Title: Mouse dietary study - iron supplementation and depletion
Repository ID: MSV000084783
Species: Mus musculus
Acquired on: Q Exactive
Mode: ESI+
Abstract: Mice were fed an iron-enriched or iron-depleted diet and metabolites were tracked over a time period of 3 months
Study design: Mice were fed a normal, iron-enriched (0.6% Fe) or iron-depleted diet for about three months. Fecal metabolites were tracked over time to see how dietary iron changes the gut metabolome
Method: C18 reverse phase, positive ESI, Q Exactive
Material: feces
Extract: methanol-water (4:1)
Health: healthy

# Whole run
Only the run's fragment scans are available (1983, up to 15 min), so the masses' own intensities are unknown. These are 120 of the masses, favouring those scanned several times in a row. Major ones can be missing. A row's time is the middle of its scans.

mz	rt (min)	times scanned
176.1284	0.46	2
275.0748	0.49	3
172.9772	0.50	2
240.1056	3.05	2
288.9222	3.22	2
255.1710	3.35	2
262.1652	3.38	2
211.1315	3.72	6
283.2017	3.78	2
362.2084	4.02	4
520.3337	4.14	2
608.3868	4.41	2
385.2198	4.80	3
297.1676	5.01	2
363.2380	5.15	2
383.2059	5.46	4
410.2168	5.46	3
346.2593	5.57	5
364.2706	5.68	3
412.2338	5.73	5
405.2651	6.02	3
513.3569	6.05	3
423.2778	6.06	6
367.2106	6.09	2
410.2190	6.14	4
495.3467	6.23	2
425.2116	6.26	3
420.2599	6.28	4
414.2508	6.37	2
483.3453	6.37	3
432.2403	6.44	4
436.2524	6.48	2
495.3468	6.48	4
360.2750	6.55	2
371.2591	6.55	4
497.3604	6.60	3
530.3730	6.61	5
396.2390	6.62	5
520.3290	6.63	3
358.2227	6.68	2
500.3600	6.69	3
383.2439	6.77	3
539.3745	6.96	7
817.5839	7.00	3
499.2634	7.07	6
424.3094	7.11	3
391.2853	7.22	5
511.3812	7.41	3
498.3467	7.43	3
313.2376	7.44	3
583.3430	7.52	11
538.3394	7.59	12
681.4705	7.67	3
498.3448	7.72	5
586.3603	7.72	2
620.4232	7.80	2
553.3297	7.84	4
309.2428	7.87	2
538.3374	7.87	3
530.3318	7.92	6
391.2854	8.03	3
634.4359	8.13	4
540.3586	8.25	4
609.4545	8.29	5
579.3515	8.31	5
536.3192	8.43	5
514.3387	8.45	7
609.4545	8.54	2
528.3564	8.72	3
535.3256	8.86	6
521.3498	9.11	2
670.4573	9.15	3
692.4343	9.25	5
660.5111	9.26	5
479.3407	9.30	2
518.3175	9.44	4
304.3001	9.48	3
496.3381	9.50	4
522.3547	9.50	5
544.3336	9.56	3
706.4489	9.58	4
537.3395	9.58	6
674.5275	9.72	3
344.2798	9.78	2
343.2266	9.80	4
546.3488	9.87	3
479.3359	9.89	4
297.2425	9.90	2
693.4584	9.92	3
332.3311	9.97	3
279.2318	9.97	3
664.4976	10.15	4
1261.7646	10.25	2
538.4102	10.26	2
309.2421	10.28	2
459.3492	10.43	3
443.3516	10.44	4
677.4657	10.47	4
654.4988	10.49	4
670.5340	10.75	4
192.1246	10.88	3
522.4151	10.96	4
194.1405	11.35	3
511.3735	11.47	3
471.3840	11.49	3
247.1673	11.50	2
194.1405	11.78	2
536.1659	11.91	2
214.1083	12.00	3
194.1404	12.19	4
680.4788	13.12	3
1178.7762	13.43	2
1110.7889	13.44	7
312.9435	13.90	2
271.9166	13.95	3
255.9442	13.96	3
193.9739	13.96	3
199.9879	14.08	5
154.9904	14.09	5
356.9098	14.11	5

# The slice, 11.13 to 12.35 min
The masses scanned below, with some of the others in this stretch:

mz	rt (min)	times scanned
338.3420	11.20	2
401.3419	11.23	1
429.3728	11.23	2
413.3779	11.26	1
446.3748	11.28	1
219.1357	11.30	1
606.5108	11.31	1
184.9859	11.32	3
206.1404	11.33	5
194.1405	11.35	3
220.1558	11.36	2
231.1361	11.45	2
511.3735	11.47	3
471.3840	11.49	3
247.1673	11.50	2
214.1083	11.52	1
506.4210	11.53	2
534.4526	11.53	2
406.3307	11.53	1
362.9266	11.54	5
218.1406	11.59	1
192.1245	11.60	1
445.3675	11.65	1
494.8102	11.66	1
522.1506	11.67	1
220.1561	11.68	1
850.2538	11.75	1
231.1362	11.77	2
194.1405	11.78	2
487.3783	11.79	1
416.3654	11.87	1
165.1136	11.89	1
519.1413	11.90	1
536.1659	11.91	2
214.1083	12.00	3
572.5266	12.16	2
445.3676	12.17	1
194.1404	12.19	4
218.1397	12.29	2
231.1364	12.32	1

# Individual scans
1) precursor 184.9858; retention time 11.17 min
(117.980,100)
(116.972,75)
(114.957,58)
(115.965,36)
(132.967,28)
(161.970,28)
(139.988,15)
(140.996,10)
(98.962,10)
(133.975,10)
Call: Likely inorganic or metal-containing ion. (p = 0.80)

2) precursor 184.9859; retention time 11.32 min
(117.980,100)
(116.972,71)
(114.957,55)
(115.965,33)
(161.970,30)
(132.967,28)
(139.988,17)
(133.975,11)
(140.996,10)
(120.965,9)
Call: Likely inorganic or metal-containing ion. (p = 0.80)

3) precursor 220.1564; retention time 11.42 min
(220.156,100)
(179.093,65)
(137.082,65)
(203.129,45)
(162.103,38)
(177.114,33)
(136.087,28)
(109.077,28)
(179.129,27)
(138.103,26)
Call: Ion formula probably C11H18N5+. (p = 0.52).
Assigned peaks: 220.156 precursor; 203.129 C11H15N4+ (NH3 lost); 162.103 C9H12N3+ (C2H6N2 lost); 138.103 C7H12N3+ (C4H6N2 lost); 137.082 C6H9N4+ (C5H9N lost); 136.087 C7H10N3+ (C4H8N2 lost); 109.077 C6H9N2+

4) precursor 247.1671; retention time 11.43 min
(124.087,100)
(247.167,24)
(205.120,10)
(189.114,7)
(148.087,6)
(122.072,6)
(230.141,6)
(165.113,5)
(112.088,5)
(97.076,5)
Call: Ion formula probably C12H19N6+. (p = 0.80).
Assigned peaks: 247.167 precursor; 230.141 C12H16N5+ (NH3 lost); 205.120 C9H13N6+ (C3H6 lost); 189.114 C10H13N4+ (C2H6N2 lost); 165.113 C8H13N4+ (C4H6N2 lost); 148.087 C8H10N3+ (C4H9N3 lost); 124.087 C6H10N3+; 122.072 C6H8N3+; 112.088 C5H10N3+; 97.076 C5H9N2+

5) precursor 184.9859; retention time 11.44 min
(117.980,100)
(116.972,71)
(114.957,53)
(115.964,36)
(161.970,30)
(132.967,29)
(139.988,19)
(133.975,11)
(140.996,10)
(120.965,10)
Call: Likely inorganic or metal-containing ion. (p = 0.80)

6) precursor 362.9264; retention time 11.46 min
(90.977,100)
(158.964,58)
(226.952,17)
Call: Likely salt cluster ion. (p = 0.94)

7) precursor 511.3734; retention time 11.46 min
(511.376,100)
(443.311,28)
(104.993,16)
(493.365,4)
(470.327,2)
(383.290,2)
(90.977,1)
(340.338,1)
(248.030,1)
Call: Ion formula C31H52NaO4+; adduct and structure open. This ion alone may not settle the call.

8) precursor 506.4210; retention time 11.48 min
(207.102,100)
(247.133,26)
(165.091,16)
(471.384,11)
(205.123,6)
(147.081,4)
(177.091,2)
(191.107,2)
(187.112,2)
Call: Ion formula C31H56NO4+; adduct and structure open. (p = 1.00). Class: Prenol lipids.
Assigned peaks: 471.384 C31H51O3+ (H2O + NH3 lost); 247.133 C15H19O3+; 207.102 C12H15O3+; 205.123 C13H17O2+; 165.091 C10H13O2+

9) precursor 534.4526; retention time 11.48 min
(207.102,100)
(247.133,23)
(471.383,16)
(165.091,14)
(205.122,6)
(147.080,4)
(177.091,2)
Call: Ion formula C33H60NO4+; adduct and structure open. (p = 0.99). Class: Prenol lipids.
Assigned peaks: 471.383 C31H51O3+; 247.133 C15H19O3+; 207.102 C12H15O3+; 205.122 C13H17O2+; 165.091 C10H13O2+

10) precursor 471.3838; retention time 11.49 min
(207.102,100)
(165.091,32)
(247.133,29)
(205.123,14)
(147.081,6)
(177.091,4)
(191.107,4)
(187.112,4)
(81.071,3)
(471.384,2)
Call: Ion formula C31H51O3+; adduct and structure open. (p = 1.00). Class: Prenol lipids.
Assigned peaks: 471.384 precursor; 247.133 C15H19O3+; 207.102 C12H15O3+; 205.123 C13H17O2+; 191.107 C12H15O2+; 177.091 C11H13O2+; 165.091 C10H13O2+; 147.081 C10H11O+

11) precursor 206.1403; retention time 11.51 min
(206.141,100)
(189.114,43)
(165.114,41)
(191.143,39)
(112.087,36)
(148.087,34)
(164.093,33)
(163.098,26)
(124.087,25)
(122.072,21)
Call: Ion formula probably C10H16N5+. (p = 0.81).
Assigned peaks: 206.141 precursor; 189.114 C10H13N4+ (NH3 lost); 165.114 C8H13N4+ (C2H3N lost); 164.093 C7H10N5+ (C3H6 lost); 163.098 C8H11N4+ (C2H5N lost); 148.087 C8H10N3+ (C2H6N2 lost); 124.087 C6H10N3+ (C4H6N2 lost); 122.072 C6H8N3+ (C4H8N2 lost); 112.087 C5H10N3+ (C5H6N2 lost)

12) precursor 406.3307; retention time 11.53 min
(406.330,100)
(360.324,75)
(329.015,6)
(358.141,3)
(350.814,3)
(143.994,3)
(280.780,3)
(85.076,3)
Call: Ion formula probably C23H45NNaO3+. This scan alone may not settle the call. (p = 0.86).
Ranked candidates for C23H45NO3 [M+Na]+: 11-(dodecanoylamino)undecanoic acid, CCCCCCCCCCCC(=O)NCCCCCCCCCCC(=O)O 5%; Serinolamide A, CCCCCCCCCCCCCC=CCCC(=O)N(C)C(CO)COC 4%; other 91%
Assigned peaks: 406.330 precursor; 360.324 C22H43NNaO+ (CH2O2 lost)

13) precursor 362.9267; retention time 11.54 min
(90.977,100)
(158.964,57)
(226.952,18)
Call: Likely salt cluster ion. (p = 0.80)

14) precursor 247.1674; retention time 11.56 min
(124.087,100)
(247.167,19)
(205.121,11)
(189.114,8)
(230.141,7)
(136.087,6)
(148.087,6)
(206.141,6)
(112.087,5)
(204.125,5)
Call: Ion formula probably C12H19N6+. (p = 0.80).
Assigned peaks: 247.167 precursor; 230.141 C12H16N5+ (NH3 lost); 206.141 C10H16N5+ (C2H3N lost); 205.121 C9H13N6+ (C3H6 lost); 204.125 C10H14N5+ (C2H5N lost); 189.114 C10H13N4+ (C2H6N2 lost); 148.087 C8H10N3+ (C4H9N3 lost); 136.087 C7H10N3+; 124.087 C6H10N3+; 112.087 C5H10N3+

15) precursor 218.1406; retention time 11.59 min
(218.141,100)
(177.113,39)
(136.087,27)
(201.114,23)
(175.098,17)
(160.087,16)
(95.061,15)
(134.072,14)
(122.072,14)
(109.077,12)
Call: Ion formula probably C11H16N5+. This spectrum alone may not be enough to confirm it. (p = 0.83).
Assigned peaks: 218.141 precursor; 201.114 C11H13N4+ (NH3 lost); 175.098 C9H11N4+ (C2H5N lost); 160.087 C9H10N3+ (C2H6N2 lost); 136.087 C7H10N3+ (C4H6N2 lost); 134.072 C7H8N3+ (C4H8N2 lost); 122.072 C6H8N3+ (C5H8N2 lost); 109.077 C6H9N2+; 95.061 C5H7N2+

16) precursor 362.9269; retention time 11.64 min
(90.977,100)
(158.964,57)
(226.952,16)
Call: Likely salt cluster ion. (p = 0.94)

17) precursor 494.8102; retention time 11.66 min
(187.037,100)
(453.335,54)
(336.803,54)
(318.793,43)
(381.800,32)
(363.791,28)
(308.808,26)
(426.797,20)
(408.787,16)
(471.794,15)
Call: Likely inorganic or metal-containing ion. (p = 0.65)

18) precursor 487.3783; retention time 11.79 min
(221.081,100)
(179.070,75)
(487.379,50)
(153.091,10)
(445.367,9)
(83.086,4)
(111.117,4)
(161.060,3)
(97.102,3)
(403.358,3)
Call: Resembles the [M+H]+ spectrum of alpha-TOCHOPHERYL ACETATE (CC(=O)Oc1c(C)c(C)c2c(c1C)CCC(C)(CCCC(C)CCCC(C)CCCC(C)C)O2, m/z 473.3989); the precursor differs by +O -H2. 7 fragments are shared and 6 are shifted. That gives C31H50O4 ([M+H]+). The link is tentative.
Assigned peaks: 487.379 precursor; 221.081 C12H13O4+; 179.070 C10H11O3+; 161.060 C10H9O2+; 153.091 C9H13O2+; 111.117 C8H15+; 97.102 C7H13+; 83.086 C6H11+

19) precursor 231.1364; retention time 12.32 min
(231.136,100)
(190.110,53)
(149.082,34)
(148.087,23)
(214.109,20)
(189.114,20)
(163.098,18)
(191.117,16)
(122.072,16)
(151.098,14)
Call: Ion formula probably C11H15N6+. This ion alone may not settle the call. (p = 0.86).
Assigned peaks: 231.136 precursor; 214.109 C11H12N5+ (NH3 lost); 191.117 C9H13N5+•; 190.110 C9H12N5+ (C2H3N lost); 189.114 C10H13N4+ (CH2N2 lost); 163.098 C8H11N4+ (C3H4N2 lost); 151.098 C7H11N4+ (C4H4N2 lost); 149.082 C7H9N4+ (C4H6N2 lost); 148.087 C8H10N3+ (C3H5N3 lost); 122.072 C6H8N3+

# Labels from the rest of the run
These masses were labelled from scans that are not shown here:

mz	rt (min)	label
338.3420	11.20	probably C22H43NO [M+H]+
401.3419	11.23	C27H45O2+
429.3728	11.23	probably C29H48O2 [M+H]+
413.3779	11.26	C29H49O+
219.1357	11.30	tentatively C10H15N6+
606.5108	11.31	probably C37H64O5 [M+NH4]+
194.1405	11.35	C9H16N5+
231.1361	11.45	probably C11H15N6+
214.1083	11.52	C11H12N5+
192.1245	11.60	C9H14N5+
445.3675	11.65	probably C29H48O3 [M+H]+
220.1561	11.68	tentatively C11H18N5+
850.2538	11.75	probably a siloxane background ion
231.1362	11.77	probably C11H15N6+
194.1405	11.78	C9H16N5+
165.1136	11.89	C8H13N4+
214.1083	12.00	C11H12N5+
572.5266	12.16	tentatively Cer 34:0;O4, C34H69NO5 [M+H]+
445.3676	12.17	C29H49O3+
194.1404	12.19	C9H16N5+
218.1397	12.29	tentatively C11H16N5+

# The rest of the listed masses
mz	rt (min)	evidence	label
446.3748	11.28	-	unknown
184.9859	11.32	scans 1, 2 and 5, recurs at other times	probably an inorganic or metal-containing ion (perhaps background, or a peak's tail)
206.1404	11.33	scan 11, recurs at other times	tentatively C10H16N5+ (perhaps background, or a peak's tail)
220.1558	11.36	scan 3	tentatively C11H18N5+
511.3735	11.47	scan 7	probably C31H52NaO4+
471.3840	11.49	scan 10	C31H51O3+
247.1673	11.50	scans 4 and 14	tentatively C12H19N6+
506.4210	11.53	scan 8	C31H56NO4+
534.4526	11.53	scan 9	C33H60NO4+
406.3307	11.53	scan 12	tentatively C23H45NNaO3+
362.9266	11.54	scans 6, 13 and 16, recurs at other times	probably a salt cluster ion (perhaps background, or a peak's tail)
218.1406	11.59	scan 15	tentatively C11H16N5+
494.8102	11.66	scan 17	probably an inorganic or metal-containing ion
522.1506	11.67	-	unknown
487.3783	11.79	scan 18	probably C31H50O4 [M+H]+
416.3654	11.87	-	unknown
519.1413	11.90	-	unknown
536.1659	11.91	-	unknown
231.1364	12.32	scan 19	tentatively C11H15N6+